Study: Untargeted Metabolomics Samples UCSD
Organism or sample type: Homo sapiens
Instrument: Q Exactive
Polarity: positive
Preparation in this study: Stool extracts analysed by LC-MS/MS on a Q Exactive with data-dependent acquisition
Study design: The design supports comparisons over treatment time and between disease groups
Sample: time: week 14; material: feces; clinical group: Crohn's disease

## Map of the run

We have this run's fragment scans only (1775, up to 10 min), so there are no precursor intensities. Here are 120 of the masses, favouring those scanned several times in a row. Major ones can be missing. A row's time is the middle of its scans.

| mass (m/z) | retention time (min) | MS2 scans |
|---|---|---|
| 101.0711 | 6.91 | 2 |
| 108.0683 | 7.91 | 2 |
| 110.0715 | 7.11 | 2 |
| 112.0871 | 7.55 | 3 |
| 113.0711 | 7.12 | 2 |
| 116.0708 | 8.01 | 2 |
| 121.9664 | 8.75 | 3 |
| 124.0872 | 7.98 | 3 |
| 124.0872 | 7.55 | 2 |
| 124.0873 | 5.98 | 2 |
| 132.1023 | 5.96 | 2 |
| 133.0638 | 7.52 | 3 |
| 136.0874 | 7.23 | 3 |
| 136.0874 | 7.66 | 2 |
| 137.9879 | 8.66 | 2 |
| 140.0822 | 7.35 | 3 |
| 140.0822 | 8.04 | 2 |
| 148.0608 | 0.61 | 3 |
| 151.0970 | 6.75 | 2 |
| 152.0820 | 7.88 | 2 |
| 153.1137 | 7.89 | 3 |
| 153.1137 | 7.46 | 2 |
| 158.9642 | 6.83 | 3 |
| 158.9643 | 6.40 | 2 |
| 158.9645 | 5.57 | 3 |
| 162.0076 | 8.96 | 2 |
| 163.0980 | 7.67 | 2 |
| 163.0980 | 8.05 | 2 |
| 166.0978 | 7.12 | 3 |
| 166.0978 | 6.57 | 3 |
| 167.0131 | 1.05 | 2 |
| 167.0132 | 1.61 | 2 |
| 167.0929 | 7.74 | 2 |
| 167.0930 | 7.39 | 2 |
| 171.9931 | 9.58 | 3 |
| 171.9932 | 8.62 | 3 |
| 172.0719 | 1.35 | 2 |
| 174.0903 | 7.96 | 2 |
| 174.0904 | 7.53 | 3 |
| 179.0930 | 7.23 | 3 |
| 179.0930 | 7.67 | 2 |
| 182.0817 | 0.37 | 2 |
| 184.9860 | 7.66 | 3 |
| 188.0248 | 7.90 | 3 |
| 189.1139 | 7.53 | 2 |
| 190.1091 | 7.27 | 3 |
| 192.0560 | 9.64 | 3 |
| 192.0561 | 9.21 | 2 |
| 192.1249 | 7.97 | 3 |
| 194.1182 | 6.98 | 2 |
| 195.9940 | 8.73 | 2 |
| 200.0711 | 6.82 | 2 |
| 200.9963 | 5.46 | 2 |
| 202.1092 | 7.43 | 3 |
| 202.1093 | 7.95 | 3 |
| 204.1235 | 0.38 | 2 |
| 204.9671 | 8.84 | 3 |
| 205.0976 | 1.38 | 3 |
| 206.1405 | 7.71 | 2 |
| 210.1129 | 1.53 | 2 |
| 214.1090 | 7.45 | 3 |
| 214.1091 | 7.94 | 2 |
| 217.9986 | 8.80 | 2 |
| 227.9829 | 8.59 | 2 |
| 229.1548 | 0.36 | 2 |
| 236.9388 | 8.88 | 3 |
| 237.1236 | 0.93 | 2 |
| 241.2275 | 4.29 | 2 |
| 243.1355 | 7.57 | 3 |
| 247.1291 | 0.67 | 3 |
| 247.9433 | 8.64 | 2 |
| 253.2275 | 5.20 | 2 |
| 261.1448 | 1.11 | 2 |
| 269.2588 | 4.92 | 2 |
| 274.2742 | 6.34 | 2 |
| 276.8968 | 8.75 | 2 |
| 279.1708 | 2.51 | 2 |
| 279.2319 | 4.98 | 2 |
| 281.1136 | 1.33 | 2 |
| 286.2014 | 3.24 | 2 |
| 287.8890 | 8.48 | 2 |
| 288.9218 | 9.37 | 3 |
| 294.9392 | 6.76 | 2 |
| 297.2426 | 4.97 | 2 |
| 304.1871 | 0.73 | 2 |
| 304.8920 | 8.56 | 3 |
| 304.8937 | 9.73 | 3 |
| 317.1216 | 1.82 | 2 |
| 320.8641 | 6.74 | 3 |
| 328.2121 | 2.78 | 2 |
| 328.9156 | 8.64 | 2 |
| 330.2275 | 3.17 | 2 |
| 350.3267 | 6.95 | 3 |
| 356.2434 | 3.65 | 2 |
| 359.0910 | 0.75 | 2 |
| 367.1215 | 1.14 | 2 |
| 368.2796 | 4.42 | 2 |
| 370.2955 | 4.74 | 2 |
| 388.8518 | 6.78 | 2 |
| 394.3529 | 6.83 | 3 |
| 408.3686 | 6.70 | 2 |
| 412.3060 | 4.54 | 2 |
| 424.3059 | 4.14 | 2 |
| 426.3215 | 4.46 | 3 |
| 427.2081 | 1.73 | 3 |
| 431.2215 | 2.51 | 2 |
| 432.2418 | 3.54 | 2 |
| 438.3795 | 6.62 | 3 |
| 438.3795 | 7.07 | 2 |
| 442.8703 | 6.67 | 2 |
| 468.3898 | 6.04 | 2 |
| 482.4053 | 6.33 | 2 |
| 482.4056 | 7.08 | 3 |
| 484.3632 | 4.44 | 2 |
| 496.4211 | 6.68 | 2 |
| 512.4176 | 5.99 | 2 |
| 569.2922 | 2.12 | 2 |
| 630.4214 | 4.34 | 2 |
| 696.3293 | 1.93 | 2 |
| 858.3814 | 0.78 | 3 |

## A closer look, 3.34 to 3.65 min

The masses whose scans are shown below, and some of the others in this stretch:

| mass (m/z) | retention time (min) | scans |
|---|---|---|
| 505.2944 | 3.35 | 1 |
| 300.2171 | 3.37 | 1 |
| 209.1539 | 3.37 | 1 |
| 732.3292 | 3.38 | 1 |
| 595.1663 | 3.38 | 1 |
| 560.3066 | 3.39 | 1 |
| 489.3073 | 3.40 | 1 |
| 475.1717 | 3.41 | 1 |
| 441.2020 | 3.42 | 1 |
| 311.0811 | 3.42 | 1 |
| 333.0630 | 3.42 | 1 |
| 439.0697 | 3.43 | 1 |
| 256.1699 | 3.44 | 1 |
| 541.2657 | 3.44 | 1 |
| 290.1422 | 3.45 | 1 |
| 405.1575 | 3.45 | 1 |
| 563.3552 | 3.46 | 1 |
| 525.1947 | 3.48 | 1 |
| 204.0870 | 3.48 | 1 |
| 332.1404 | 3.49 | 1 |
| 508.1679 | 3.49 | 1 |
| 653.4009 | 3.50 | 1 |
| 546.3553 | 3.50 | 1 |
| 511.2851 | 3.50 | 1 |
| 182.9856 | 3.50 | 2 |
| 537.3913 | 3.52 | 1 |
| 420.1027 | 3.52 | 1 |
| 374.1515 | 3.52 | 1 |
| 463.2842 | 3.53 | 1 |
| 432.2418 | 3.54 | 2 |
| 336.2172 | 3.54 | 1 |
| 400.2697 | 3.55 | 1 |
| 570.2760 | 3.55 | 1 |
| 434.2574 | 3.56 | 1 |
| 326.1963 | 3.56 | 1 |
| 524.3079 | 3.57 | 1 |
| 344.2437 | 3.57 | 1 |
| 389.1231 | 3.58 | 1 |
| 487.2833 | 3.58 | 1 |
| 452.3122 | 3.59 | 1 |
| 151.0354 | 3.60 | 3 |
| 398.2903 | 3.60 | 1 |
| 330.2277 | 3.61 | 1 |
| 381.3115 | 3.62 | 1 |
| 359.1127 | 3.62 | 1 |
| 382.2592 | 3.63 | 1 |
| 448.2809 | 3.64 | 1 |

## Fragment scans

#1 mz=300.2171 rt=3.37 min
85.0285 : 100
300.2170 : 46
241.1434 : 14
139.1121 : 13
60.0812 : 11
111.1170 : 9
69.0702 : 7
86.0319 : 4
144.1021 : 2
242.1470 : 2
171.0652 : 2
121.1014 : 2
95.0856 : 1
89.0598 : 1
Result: Level 3: CAR 9:1 | C16H29NO4 | [M+H]+. The chain is known only by its carbons and double bonds.
Fragment ions:
- 60.0812: C3H10N+
- 69.0702: C5H9+
- 85.0285: C4H5O2+
- 111.1170: C8H15+
- 139.1121: C9H15O+
- 241.1434: C13H21O4+
- 300.2170: precursor

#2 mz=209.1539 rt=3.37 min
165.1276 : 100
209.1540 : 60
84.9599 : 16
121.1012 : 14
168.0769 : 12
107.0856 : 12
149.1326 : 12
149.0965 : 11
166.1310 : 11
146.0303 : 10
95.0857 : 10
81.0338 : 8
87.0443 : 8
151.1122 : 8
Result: The ion is C13H21O2+.
Fragment ions:
- 81.0338: C5H5O+
- 87.0443: C4H7O2+
- 95.0857: C7H11+
- 107.0856: C8H11+
- 121.1012: C9H13+
- 149.0965: C10H13O+
- 149.1326: C11H17+
- 151.1122: C10H15O+
- 165.1276: C11H17O+
- 209.1540: precursor

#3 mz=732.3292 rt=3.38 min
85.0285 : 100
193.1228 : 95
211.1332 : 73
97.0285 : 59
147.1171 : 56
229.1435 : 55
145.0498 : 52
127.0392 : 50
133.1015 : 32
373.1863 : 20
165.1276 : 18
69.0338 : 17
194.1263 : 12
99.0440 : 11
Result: Likely formula C30H50O19 ([M+NH4]+, ion C30H54NO19+).
Fragment ions:
- 69.0338: C4H5O+
- 85.0285: C4H5O2+
- 97.0285: C5H5O2+
- 99.0440: C5H7O2+
- 127.0392: C6H7O3+
- 133.1015: C10H13+
- 145.0498: C6H9O4+
- 147.1171: C11H15+
- 165.1276: C11H17O+
- 193.1228: C12H17O2+
- 211.1332: C12H19O3+
- 229.1435: C12H21O4+
- 373.1863: C18H29O8+

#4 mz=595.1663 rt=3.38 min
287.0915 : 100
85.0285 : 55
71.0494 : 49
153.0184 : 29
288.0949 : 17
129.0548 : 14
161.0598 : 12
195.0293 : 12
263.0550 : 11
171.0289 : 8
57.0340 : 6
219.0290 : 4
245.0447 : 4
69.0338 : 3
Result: The ion is C27H31O15+. Likely class: Flavonoids.
Fragment ions:
- 57.0340: C3H5O+
- 71.0494: C4H7O+
- 85.0285: C4H5O2+
- 129.0548: C6H9O3+
- 153.0184: C7H5O4+
- 161.0598: C10H9O2+
- 171.0289: C7H7O5+
- 195.0293: C9H7O5+
- 219.0290: C11H7O5+
- 263.0550: C13H11O6+
- 287.0915: C16H15O5+

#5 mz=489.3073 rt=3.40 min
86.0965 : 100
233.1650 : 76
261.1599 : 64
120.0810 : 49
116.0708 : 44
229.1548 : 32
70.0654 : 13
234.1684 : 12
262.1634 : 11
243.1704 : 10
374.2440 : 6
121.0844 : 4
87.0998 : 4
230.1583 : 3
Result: Likely formula C26H40N4O5 ([M+H]+, ion C26H41N4O5+). Likely class: Polypeptides.
Fragment ions:
- 70.0654: C4H8N+
- 86.0965: C5H12N+
- 116.0708: C5H10NO2+
- 120.0810: C8H10N+
- 229.1548: C11H21N2O3+
- 233.1650: C14H21N2O+
- 243.1704: C12H23N2O3+
- 261.1599: C15H21N2O2+
- 374.2440: C21H32N3O3+
Chance of each structure for C26H40N4O5 [M+H]+:
- 9% CCC(C)C(N)C(=O)NC(Cc1ccccc1)C(=O)NC(C(=O)N1CCCC1C(=O)O)C(C)CC (in silico)
- 3% CCC(C)C(N)C(=O)NC(Cc1ccccc1)C(=O)NC(CC(C)C)C(=O)N1CCCC1C(=O)O (in silico)
- 3% CCC(C)C(NC(=O)C(Cc1ccccc1)NC(=O)C(N)CC(C)C)C(=O)N1CCCC1C(=O)O (in silico)
- 85% other

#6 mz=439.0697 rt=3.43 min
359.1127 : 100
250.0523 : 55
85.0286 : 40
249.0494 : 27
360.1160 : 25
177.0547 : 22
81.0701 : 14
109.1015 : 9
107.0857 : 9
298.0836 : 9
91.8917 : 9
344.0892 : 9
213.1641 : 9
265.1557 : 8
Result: Precursor loses SO3 to 359.1127. By mass alone: 109.1015 C8H13+, 107.0857 C8H11+, 85.0286 C4H5O2+, 81.0701 C6H9+.

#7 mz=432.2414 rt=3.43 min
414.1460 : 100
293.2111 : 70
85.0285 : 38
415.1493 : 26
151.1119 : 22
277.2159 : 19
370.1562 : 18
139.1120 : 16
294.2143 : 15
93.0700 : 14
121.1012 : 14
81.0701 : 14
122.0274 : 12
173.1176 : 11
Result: Tentative composition C21H38NO6S+. This scan alone may not settle the call.
Fragment ions:
- 81.0701: C6H9+
- 85.0285: C4H5O2+
- 93.0700: C7H9+
- 121.1012: C9H13+
- 122.0274: C3H8NO2S+
- 139.1120: C9H15O+
- 151.1119: C10H15O+
- 173.1176: C9H17O3+
- 277.2159: C18H29O2+
- 293.2111: C18H29O3+

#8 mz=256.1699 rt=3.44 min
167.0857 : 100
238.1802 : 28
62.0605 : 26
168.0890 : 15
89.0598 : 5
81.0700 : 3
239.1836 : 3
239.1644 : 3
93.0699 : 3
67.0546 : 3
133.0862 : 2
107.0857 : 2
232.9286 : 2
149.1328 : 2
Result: Tentative composition C17H22NO+. Likely class: Benzene and substituted derivatives.
Fragment ions:
- 62.0605: C2H8NO+
- 167.0857: C13H11+

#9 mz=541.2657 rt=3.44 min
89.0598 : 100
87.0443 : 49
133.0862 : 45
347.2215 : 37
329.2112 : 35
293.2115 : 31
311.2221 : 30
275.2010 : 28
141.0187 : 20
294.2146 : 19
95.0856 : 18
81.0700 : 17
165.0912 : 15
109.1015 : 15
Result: By mass alone: 141.0187 C6H5O4+, 133.0862 C6H13O3+, 109.1015 C8H13+, 95.0856 C7H11+, 89.0598 C4H9O2+, 87.0443 C4H7O2+, 81.0700 C6H9+. Commonly read as 133.0862 (polyethylene glycol unit), 89.0598 (polyethylene glycol unit), though other structures fit. Tentative formulas, best first: C28H37N4O7+ 0.09.

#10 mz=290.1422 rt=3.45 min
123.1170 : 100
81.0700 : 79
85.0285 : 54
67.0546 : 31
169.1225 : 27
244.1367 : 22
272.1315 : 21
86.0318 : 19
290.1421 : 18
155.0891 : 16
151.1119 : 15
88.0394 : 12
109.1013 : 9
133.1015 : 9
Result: Likely formula C13H23NO4S ([M+H]+, ion C13H24NO4S+). Likely class: Carboxylic acids and derivatives.
Fragment ions:
- 67.0546: C5H7+
- 81.0700: C6H9+
- 85.0285: C4H5O2+
- 88.0394: C3H6NO2+
- 109.1013: C8H13+
- 123.1170: C9H15+
- 133.1015: C10H13+
- 151.1119: C10H15O+
- 155.0891: C9H15S+
- 169.1225: C10H17O2+
- 244.1367: C12H22NO2S+
- 272.1315: C13H22NO3S+
- 290.1421: precursor

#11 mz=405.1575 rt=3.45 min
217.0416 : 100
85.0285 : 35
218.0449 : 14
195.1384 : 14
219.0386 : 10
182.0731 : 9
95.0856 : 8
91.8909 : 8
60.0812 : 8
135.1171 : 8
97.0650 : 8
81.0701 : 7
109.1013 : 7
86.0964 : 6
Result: By mass alone: 135.1171 C10H15+, 109.1013 C8H13+, 97.0650 C6H9O+, 95.0856 C7H11+, 86.0964 C5H12N+, 85.0285 C4H5O2+, 81.0701 C6H9+, 60.0812 C3H10N+. Commonly read as 85.0285 (the acylcarnitine marker), though other structures fit.

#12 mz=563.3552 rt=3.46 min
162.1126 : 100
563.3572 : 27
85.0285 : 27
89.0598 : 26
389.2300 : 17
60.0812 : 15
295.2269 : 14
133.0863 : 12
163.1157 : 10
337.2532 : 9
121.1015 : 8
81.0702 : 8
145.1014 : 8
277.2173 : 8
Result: By mass alone: 162.1126 C7H16NO3+, 145.1014 C11H13+, 133.0863 C6H13O3+, 121.1015 C9H13+, 89.0598 C4H9O2+, 85.0285 C4H5O2+, 81.0702 C6H9+, 60.0812 C3H10N+. Commonly read as 89.0598 (polyethylene glycol unit), 85.0285 (the acylcarnitine marker), though other structures fit.

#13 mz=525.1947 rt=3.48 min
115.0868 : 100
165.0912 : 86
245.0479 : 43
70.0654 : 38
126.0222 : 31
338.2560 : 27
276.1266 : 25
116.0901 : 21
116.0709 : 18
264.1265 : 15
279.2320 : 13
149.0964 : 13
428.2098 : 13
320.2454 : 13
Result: Tentative composition C21H37N2O9S2+. Another ion of the same compound would help confirm this.
Fragment ions:
- 70.0654: C4H8N+
- 115.0868: C5H11N2O+
- 116.0709: C5H10NO2+
- 126.0222: C2H8NO3S+
- 149.0964: C10H13O+
- 165.0912: C10H13O2+
- 245.0479: C10H13O5S+
- 264.1265: C11H22NO4S+
- 276.1266: C12H22NO4S+
- 279.2320: C18H31O2+
- 320.2454: C19H32N2O2+•
- 338.2560: C19H34N2O3+•
- 428.2098: C21H34NO6S+

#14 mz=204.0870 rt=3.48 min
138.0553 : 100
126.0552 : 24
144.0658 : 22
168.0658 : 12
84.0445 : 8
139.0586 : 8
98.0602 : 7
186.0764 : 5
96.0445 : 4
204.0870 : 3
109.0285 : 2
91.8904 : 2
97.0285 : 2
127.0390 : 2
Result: The ion is C8H14NO5+. Likely class: Organooxygen compounds.
Fragment ions:
- 84.0445: C4H6NO+
- 96.0445: C5H6NO+
- 98.0602: C5H8NO+
- 126.0552: C6H8NO2+
- 138.0553: C7H8NO2+
- 144.0658: C6H10NO3+
- 168.0658: C8H10NO3+
- 186.0764: C8H12NO4+
- 204.0870: precursor

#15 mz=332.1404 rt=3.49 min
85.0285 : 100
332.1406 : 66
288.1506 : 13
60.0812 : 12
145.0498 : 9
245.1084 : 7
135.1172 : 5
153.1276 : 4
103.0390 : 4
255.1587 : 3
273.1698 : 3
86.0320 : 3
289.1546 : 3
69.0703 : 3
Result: Likely formula C17H18FN3O3 ([M+H]+, ion C17H19FN3O3+). Likely class: Quinolines and derivatives.
Fragment ions:
- 60.0812: C3H10N+
- 85.0285: C4H5O2+
- 135.1172: C10H15+
- 288.1506: C16H19FN3O+
- 332.1406: precursor

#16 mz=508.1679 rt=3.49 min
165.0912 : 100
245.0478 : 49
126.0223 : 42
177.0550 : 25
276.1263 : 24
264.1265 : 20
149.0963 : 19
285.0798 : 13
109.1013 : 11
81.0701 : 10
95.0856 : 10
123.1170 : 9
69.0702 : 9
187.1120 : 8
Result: Likely formula C21H33NO9S2 ([M+H]+, ion C21H34NO9S2+).
Fragment ions:
- 69.0702: C5H9+
- 81.0701: C6H9+
- 95.0856: C7H11+
- 109.1013: C8H13+
- 123.1170: C9H15+
- 126.0223: C2H8NO3S+
- 149.0963: C10H13O+
- 165.0912: C10H13O2+
- 177.0550: C10H9O3+
- 187.1120: C13H15O+
- 245.0478: C10H13O5S+
- 264.1265: C11H22NO4S+
- 276.1263: C12H22NO4S+
- 285.0798: C13H17O5S+
Chance of each structure for C21H33NO9S2 [M+H]+:
- 17% Cc1c(C)c2c(c(C)c1OS(=O)(=O)O)CCC(C)(CCCC(C)C(=O)NCCS(=O)(=O)O)O2 (in silico)
- 3% CC(=CCc1c(C)c(OS(=O)(=O)O)c(C)c(C)c1O)CCCC(C)C(=O)NCCS(=O)(=O)O (in silico)
- 80% other

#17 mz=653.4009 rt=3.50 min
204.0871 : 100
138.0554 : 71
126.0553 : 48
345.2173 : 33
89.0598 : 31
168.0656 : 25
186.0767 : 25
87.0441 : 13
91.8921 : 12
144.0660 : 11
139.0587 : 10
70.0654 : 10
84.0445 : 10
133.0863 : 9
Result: Likely formula C34H56N2O10 ([M+H]+, ion C34H57N2O10+). Likely class: Steroids and steroid derivatives.
Fragment ions:
- 70.0654: C4H8N+
- 84.0445: C4H6NO+
- 87.0441: C4H7O2+
- 126.0553: C6H8NO2+
- 138.0554: C7H8NO2+
- 144.0660: C6H10NO3+
- 168.0656: C8H10NO3+
- 186.0767: C8H12NO4+
- 204.0871: C8H14NO5+
- 345.2173: C20H29N2O3+

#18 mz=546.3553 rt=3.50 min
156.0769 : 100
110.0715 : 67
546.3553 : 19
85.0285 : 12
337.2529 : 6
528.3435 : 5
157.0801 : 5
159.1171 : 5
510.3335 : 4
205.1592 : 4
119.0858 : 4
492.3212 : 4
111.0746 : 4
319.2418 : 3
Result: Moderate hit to His-CA, CC(CCC(=O)NC(Cc1c[nH]cn1)C(=O)O)C1CCC2C3C(O)CC4CC(O)CCC4(C)C3CC(O)C12C; C30H47N3O6 as [M+H]+. The formula is firmer than the structure. The isomer His-bMCA (CC(CCC(=O)NC(Cc1c[nH]cn1)C(=O)O)C1CCC2C3C(O)C(O)C4CC(O)CCC4(C)C3CCC12C) fits about as well.
Fragment ions:
- 110.0715: C5H8N3+
- 119.0858: C9H11+
- 156.0769: C6H10N3O2+
- 159.1171: C12H15+
- 319.2418: C24H31+
- 337.2529: C24H33O+
- 546.3553: precursor

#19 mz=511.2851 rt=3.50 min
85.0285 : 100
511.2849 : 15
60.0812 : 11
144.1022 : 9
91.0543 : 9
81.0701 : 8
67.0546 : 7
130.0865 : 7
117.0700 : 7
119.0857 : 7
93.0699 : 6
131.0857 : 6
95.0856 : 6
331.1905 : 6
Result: By mass alone: 144.1022 C7H14NO2+, 131.0857 C10H11+, 130.0865 C6H12NO2+, 119.0857 C9H11+, 117.0700 C9H9+, 95.0856 C7H11+, 93.0699 C7H9+, 91.0543 C7H7+, 85.0285 C4H5O2+, 81.0701 C6H9+, 67.0546 C5H7+, 60.0812 C3H10N+. Commonly read as 85.0285 (the acylcarnitine marker), though other structures fit. Tentative formulas, best first: C26H43N2O6S+ 0.10.

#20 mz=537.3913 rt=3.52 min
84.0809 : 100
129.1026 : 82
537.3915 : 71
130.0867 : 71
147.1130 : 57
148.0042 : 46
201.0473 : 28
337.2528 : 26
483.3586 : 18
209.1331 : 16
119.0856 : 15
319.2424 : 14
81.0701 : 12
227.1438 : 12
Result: Level 3: C30H52N2O6 | [M+H]+ | Lys-CA or isomer | CC(CCC(=O)NC(CCCCN)C(=O)O)C1CCC2C3C(O)CC4CC(O)CCC4(C)C3CC(O)C12C Could also be Lys-bMCA (CC(CCC(=O)NC(CCCCN)C(=O)O)C1CCC2C3C(O)C(O)C4CC(O)CCC4(C)C3CCC12C).
Fragment ions:
- 81.0701: C6H9+
- 84.0809: C5H10N+
- 119.0856: C9H11+
- 129.1026: C6H13N2O+
- 130.0867: C6H12NO2+
- 147.1130: C6H15N2O2+
- 209.1331: C16H17+
- 227.1438: C16H19O+
- 483.3586: C30H47N2O3+
- 537.3915: precursor

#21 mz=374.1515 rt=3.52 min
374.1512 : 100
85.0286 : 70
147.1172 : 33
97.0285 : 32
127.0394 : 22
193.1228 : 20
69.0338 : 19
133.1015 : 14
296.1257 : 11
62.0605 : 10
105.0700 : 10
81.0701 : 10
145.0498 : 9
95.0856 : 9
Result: Tentative formulas, best first: C19H21FN3O4+ 0.74. If right, neutral C19H20FN3O4, [M+H]+. Assuming C19H21FN3O4+: assigned ions: 193.1228 C12H17O2+, 147.1172 C11H15+, 145.0498 C6H9O4+, 133.1015 C10H13+, 105.0700 C8H9+, 97.0285 C5H5O2+, 95.0856 C7H11+, 85.0286 C4H5O2+, 81.0701 C6H9+, 69.0338 C4H5O+, 62.0605 C2H8NO+.

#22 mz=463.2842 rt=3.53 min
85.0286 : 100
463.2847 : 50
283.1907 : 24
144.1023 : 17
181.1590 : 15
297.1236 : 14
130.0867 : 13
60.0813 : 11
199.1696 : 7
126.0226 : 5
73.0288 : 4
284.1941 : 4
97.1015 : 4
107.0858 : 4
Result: By mass alone: 144.1023 C7H14NO2+, 130.0867 C6H12NO2+, 85.0286 C4H5O2+, 60.0813 C3H10N+. Commonly read as 85.0286 (the acylcarnitine marker), though other structures fit. Tentative formulas, best first: C22H43N2O6S+ 0.27.

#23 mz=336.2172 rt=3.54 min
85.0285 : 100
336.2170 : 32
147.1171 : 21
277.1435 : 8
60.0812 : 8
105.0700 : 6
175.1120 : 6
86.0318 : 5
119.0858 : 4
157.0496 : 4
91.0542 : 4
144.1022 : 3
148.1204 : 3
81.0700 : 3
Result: The ion is C19H30NO4+. Likely class: Fatty Acyls.
Fragment ions:
- 60.0812: C3H10N+
- 85.0285: C4H5O2+
- 105.0700: C8H9+
- 119.0858: C9H11+
- 147.1171: C11H15+
- 175.1120: C12H15O+
- 277.1435: C16H21O4+
- 336.2170: precursor

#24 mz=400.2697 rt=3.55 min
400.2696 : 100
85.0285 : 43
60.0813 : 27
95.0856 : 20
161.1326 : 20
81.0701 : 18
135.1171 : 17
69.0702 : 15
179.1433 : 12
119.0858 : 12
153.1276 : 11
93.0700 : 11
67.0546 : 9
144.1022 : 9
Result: Lipid: CAR 14:2;O2 (C21H37NO6, [M+H]+). The places of the oxygens and of any double bond are not determined.
Fragment ions:
- 60.0813: C3H10N+
- 67.0546: C5H7+
- 69.0702: C5H9+
- 81.0701: C6H9+
- 85.0285: C4H5O2+
- 93.0700: C7H9+
- 95.0856: C7H11+
- 119.0858: C9H11+
- 135.1171: C10H15+
- 144.1022: C7H14NO2+
- 153.1276: C10H17O+
- 161.1326: C12H17+
- 179.1433: C12H19O+
- 400.2696: precursor

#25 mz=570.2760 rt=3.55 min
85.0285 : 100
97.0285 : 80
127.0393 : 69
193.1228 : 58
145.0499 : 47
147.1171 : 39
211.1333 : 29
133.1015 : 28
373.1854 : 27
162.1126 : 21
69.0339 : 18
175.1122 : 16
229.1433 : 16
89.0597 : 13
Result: The ion is C24H44NO14+.
Fragment ions:
- 69.0339: C4H5O+
- 85.0285: C4H5O2+
- 89.0597: C4H9O2+
- 97.0285: C5H5O2+
- 127.0393: C6H7O3+
- 133.1015: C10H13+
- 145.0499: C6H9O4+
- 147.1171: C11H15+
- 162.1126: C7H16NO3+
- 175.1122: C12H15O+
- 193.1228: C12H17O2+
- 211.1333: C12H19O3+
- 229.1433: C12H21O4+
- 373.1854: C18H29O8+

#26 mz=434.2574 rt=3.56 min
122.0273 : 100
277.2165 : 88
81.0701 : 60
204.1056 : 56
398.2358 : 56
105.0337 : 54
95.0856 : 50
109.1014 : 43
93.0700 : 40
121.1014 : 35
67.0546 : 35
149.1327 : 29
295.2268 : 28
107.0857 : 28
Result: Likely formula C21H39NO6S ([M+H]+, ion C21H40NO6S+).
Fragment ions:
- 67.0546: C5H7+
- 81.0701: C6H9+
- 93.0700: C7H9+
- 95.0856: C7H11+
- 105.0337: C7H5O+
- 107.0857: C8H11+
- 109.1014: C8H13+
- 121.1014: C9H13+
- 122.0273: C3H8NO2S+
- 149.1327: C11H17+
- 204.1056: C9H18NO2S+
- 277.2165: C18H29O2+
- 295.2268: C18H31O3+
- 398.2358: C21H36NO4S+

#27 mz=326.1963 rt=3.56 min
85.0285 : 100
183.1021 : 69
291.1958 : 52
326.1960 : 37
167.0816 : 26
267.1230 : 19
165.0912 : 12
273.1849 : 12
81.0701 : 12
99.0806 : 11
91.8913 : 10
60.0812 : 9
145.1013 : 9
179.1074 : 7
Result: Fragments are those of a acylcarnitine. Mass fits CAR 10:3;O, C17H27NO5, as [M+H]+.
Fragment ions:
- 60.0812: C3H10N+
- 81.0701: C6H9+
- 85.0285: C4H5O2+
- 99.0806: C6H11O+
- 145.1013: C11H13+
- 165.0912: C10H13O2+
- 179.1074: C11H15O2+
- 183.1021: C10H15O3+
- 267.1230: C14H19O5+
- 326.1960: precursor

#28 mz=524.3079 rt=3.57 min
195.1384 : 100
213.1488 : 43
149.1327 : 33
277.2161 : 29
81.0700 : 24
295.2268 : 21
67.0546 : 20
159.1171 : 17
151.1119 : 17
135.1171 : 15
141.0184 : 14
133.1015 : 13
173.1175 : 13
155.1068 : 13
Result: Likely formula C24H42O11 ([M+NH4]+, ion C24H46NO11+). Likely class: Fatty Acyls.
Fragment ions:
- 67.0546: C5H7+
- 81.0700: C6H9+
- 133.1015: C10H13+
- 135.1171: C10H15+
- 141.0184: C6H5O4+
- 149.1327: C11H17+
- 151.1119: C10H15O+
- 155.1068: C9H15O2+
- 159.1171: C12H15+
- 173.1175: C9H17O3+
- 195.1384: C12H19O2+
- 213.1488: C12H21O3+
- 277.2161: C18H29O2+
- 295.2268: C18H31O3+

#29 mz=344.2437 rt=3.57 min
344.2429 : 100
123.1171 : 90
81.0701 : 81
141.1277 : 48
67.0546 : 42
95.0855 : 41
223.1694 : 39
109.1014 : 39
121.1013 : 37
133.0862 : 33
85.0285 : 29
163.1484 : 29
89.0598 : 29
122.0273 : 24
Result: Likely formula C18H33NO5 ([M+H]+, ion C18H34NO5+).
Fragment ions:
- 67.0546: C5H7+
- 81.0701: C6H9+
- 85.0285: C4H5O2+
- 95.0855: C7H11+
- 109.1014: C8H13+
- 121.1013: C9H13+
- 123.1171: C9H15+
- 141.1277: C9H17O+
- 163.1484: C12H19+
- 223.1694: C14H23O2+
- 344.2429: precursor

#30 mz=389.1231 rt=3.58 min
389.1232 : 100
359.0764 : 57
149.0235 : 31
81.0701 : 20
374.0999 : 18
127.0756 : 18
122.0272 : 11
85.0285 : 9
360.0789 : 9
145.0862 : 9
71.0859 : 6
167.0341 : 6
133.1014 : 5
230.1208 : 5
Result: Likely formula C20H20O8 ([M+H]+, ion C20H21O8+). Likely class: Flavonoids.
Fragment ions:
- 71.0859: C5H11+
- 81.0701: C6H9+
- 85.0285: C4H5O2+
- 127.0756: C7H11O2+
- 133.1014: C10H13+
- 145.0862: C7H13O3+
- 149.0235: C8H5O3+
- 167.0341: C8H7O4+
- 359.0764: C18H15O8+
- 374.0999: C19H18O8+•
- 389.1232: precursor

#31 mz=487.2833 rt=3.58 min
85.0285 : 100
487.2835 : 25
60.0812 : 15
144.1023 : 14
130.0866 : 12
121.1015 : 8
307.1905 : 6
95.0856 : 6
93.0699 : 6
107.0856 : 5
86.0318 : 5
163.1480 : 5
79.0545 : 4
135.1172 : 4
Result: By mass alone: 144.1023 C7H14NO2+, 130.0866 C6H12NO2+, 121.1015 C9H13+, 95.0856 C7H11+, 93.0699 C7H9+, 85.0285 C4H5O2+, 60.0812 C3H10N+. Commonly read as 85.0285 (the acylcarnitine marker), though other structures fit. Tentative formulas, best first: C24H43N2O6S+ 0.16.

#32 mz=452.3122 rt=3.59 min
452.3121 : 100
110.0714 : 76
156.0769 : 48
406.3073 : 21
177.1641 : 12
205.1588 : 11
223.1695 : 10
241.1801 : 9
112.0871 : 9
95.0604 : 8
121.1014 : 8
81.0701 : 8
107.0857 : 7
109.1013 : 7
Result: Likely formula C24H41N3O5 ([M+H]+, ion C24H42N3O5+).
Fragment ions:
- 81.0701: C6H9+
- 95.0604: C5H7N2+
- 107.0857: C8H11+
- 109.1013: C8H13+
- 110.0714: C5H8N3+
- 112.0871: C5H10N3+
- 121.1014: C9H13+
- 156.0769: C6H10N3O2+
- 177.1641: C13H21+
- 205.1588: C14H21O+
- 223.1695: C14H23O2+
- 241.1801: C14H25O3+
- 406.3073: C23H40N3O3+
- 452.3121: precursor
Chance of each structure for C24H41N3O5 [M+H]+:
- 11% O=C(O)CCCCCCCCCCCCCCCCC(=O)NC(Cc1cnc[nH]1)C(=O)O (in silico)
- 89% other

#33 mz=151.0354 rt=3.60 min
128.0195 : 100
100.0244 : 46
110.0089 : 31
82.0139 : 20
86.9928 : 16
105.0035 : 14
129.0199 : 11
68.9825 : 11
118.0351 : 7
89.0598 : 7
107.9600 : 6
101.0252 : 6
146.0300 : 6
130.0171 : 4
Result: Probably not a sample metabolite as such: magnesium adduct ion, MgC5H7N2O2+.

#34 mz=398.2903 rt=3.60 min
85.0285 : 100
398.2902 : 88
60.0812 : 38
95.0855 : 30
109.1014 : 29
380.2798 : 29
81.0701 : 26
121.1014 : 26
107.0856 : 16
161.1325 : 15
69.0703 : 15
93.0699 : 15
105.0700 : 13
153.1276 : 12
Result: CAR 15:2;O, C22H39NO5, [M+H]+; acylcarnitine by its class-specific fragments.
Fragment ions:
- 60.0812: C3H10N+
- 69.0703: C5H9+
- 81.0701: C6H9+
- 85.0285: C4H5O2+
- 93.0699: C7H9+
- 95.0855: C7H11+
- 105.0700: C8H9+
- 107.0856: C8H11+
- 109.1014: C8H13+
- 121.1014: C9H13+
- 153.1276: C10H17O+
- 161.1325: C12H17+
- 380.2798: C22H38NO4+
- 398.2902: precursor

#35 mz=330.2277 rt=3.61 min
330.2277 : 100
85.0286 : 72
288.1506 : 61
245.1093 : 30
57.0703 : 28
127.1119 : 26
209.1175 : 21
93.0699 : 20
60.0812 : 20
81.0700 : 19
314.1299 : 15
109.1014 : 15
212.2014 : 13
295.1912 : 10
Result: Level 3: CAR 10:1;O | C17H31NO5 | [M+H]+. The places of the oxygens and of any double bond are not determined.
Fragment ions:
- 57.0703: C4H9+
- 60.0812: C3H10N+
- 81.0700: C6H9+
- 85.0286: C4H5O2+
- 93.0699: C7H9+
- 109.1014: C8H13+
- 127.1119: C8H15O+
- 212.2014: C13H26NO+
- 295.1912: C17H27O4+
- 330.2277: precursor

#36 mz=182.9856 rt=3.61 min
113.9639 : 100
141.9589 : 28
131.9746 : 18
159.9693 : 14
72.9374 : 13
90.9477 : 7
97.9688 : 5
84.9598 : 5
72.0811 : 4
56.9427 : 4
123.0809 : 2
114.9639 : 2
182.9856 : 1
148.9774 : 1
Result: Likely inorganic or metal-containing ion.

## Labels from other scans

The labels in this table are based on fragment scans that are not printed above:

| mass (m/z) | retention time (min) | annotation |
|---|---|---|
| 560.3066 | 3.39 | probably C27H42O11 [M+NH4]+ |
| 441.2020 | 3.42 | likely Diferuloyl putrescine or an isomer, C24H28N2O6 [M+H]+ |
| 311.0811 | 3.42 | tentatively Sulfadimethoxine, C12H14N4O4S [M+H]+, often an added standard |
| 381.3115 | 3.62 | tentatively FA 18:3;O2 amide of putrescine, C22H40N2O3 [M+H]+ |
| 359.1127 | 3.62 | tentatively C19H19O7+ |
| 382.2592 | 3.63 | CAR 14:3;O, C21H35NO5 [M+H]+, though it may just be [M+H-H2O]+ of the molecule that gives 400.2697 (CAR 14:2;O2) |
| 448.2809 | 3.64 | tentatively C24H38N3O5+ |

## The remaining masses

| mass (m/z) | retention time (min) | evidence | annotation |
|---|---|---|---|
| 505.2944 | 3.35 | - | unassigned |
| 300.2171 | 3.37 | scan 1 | CAR 9:1, C16H29NO4 [M+H]+ |
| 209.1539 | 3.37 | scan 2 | C13H21O2+ |
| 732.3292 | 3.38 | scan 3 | probably C30H50O19 [M+NH4]+ |
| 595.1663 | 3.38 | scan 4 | C27H31O15+ |
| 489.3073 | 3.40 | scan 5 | probably C26H40N4O5 [M+H]+ |
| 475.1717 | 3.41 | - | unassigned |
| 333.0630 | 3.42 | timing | probably [M+Na]+ of the molecule that gives 311.0811 (tentatively Sulfadimethoxine), often an added standard |
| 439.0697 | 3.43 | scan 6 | unassigned |
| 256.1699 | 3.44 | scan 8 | tentatively C17H22NO+ |
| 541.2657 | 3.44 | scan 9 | unassigned |
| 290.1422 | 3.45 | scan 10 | probably C13H23NO4S [M+H]+ |
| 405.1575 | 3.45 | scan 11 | unassigned |
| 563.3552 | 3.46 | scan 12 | unassigned |
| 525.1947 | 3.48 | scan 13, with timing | probably [M+NH4]+ of the molecule that gives 508.1679 (C21H33NO9S2) |
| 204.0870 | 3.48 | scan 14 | C8H14NO5+ |
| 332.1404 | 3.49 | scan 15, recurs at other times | probably C17H18FN3O3 [M+H]+ (perhaps background, or a peak's tail) |
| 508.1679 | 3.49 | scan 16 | probably C21H33NO9S2 [M+H]+ |
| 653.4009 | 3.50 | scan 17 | probably C34H56N2O10 [M+H]+ |
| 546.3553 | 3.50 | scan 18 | tentatively His-CA or an isomer, C30H47N3O6 [M+H]+ |
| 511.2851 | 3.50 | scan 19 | unassigned |
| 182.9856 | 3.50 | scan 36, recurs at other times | probably an inorganic or metal-containing ion (perhaps background, or a peak's tail) |
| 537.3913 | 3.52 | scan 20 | tentatively Lys-CA or an isomer, C30H52N2O6 [M+H]+ |
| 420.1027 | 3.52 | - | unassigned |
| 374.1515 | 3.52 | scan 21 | unassigned |
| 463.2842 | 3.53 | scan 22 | unassigned |
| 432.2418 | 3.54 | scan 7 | tentatively C21H38NO6S+ |
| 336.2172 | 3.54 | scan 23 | C19H30NO4+ |
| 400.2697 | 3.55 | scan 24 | CAR 14:2;O2, C21H37NO6 [M+H]+ |
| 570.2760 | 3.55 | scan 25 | C24H44NO14+ |
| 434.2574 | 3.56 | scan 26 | probably C21H39NO6S [M+H]+ |
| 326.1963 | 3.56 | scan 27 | CAR 10:3;O, C17H27NO5 [M+H]+ |
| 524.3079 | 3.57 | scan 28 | probably C24H42O11 [M+NH4]+ |
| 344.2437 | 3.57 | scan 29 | probably C18H33NO5 [M+H]+ |
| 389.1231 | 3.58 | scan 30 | probably C20H20O8 [M+H]+ |
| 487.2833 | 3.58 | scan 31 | unassigned |
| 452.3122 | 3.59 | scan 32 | probably C24H41N3O5 [M+H]+ |
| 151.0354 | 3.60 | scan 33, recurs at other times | probably a magnesium adduct ion (perhaps background, or a peak's tail) |
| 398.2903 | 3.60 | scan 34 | CAR 15:2;O, C22H39NO5 [M+H]+ |
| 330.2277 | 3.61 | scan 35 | CAR 10:1;O, C17H31NO5 [M+H]+ |

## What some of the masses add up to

- At 3.42 min, 2 masses probably come from one molecule, tentatively Sulfadimethoxine (C12H14N4O4S), often an added standard: 311.0811 [M+H]+ and 333.0630 [M+Na]+.
- At 3.49 min, 2 masses probably come from one molecule, C21H33NO9S2: 508.1679 [M+H]+ and 525.1947 [M+NH4]+.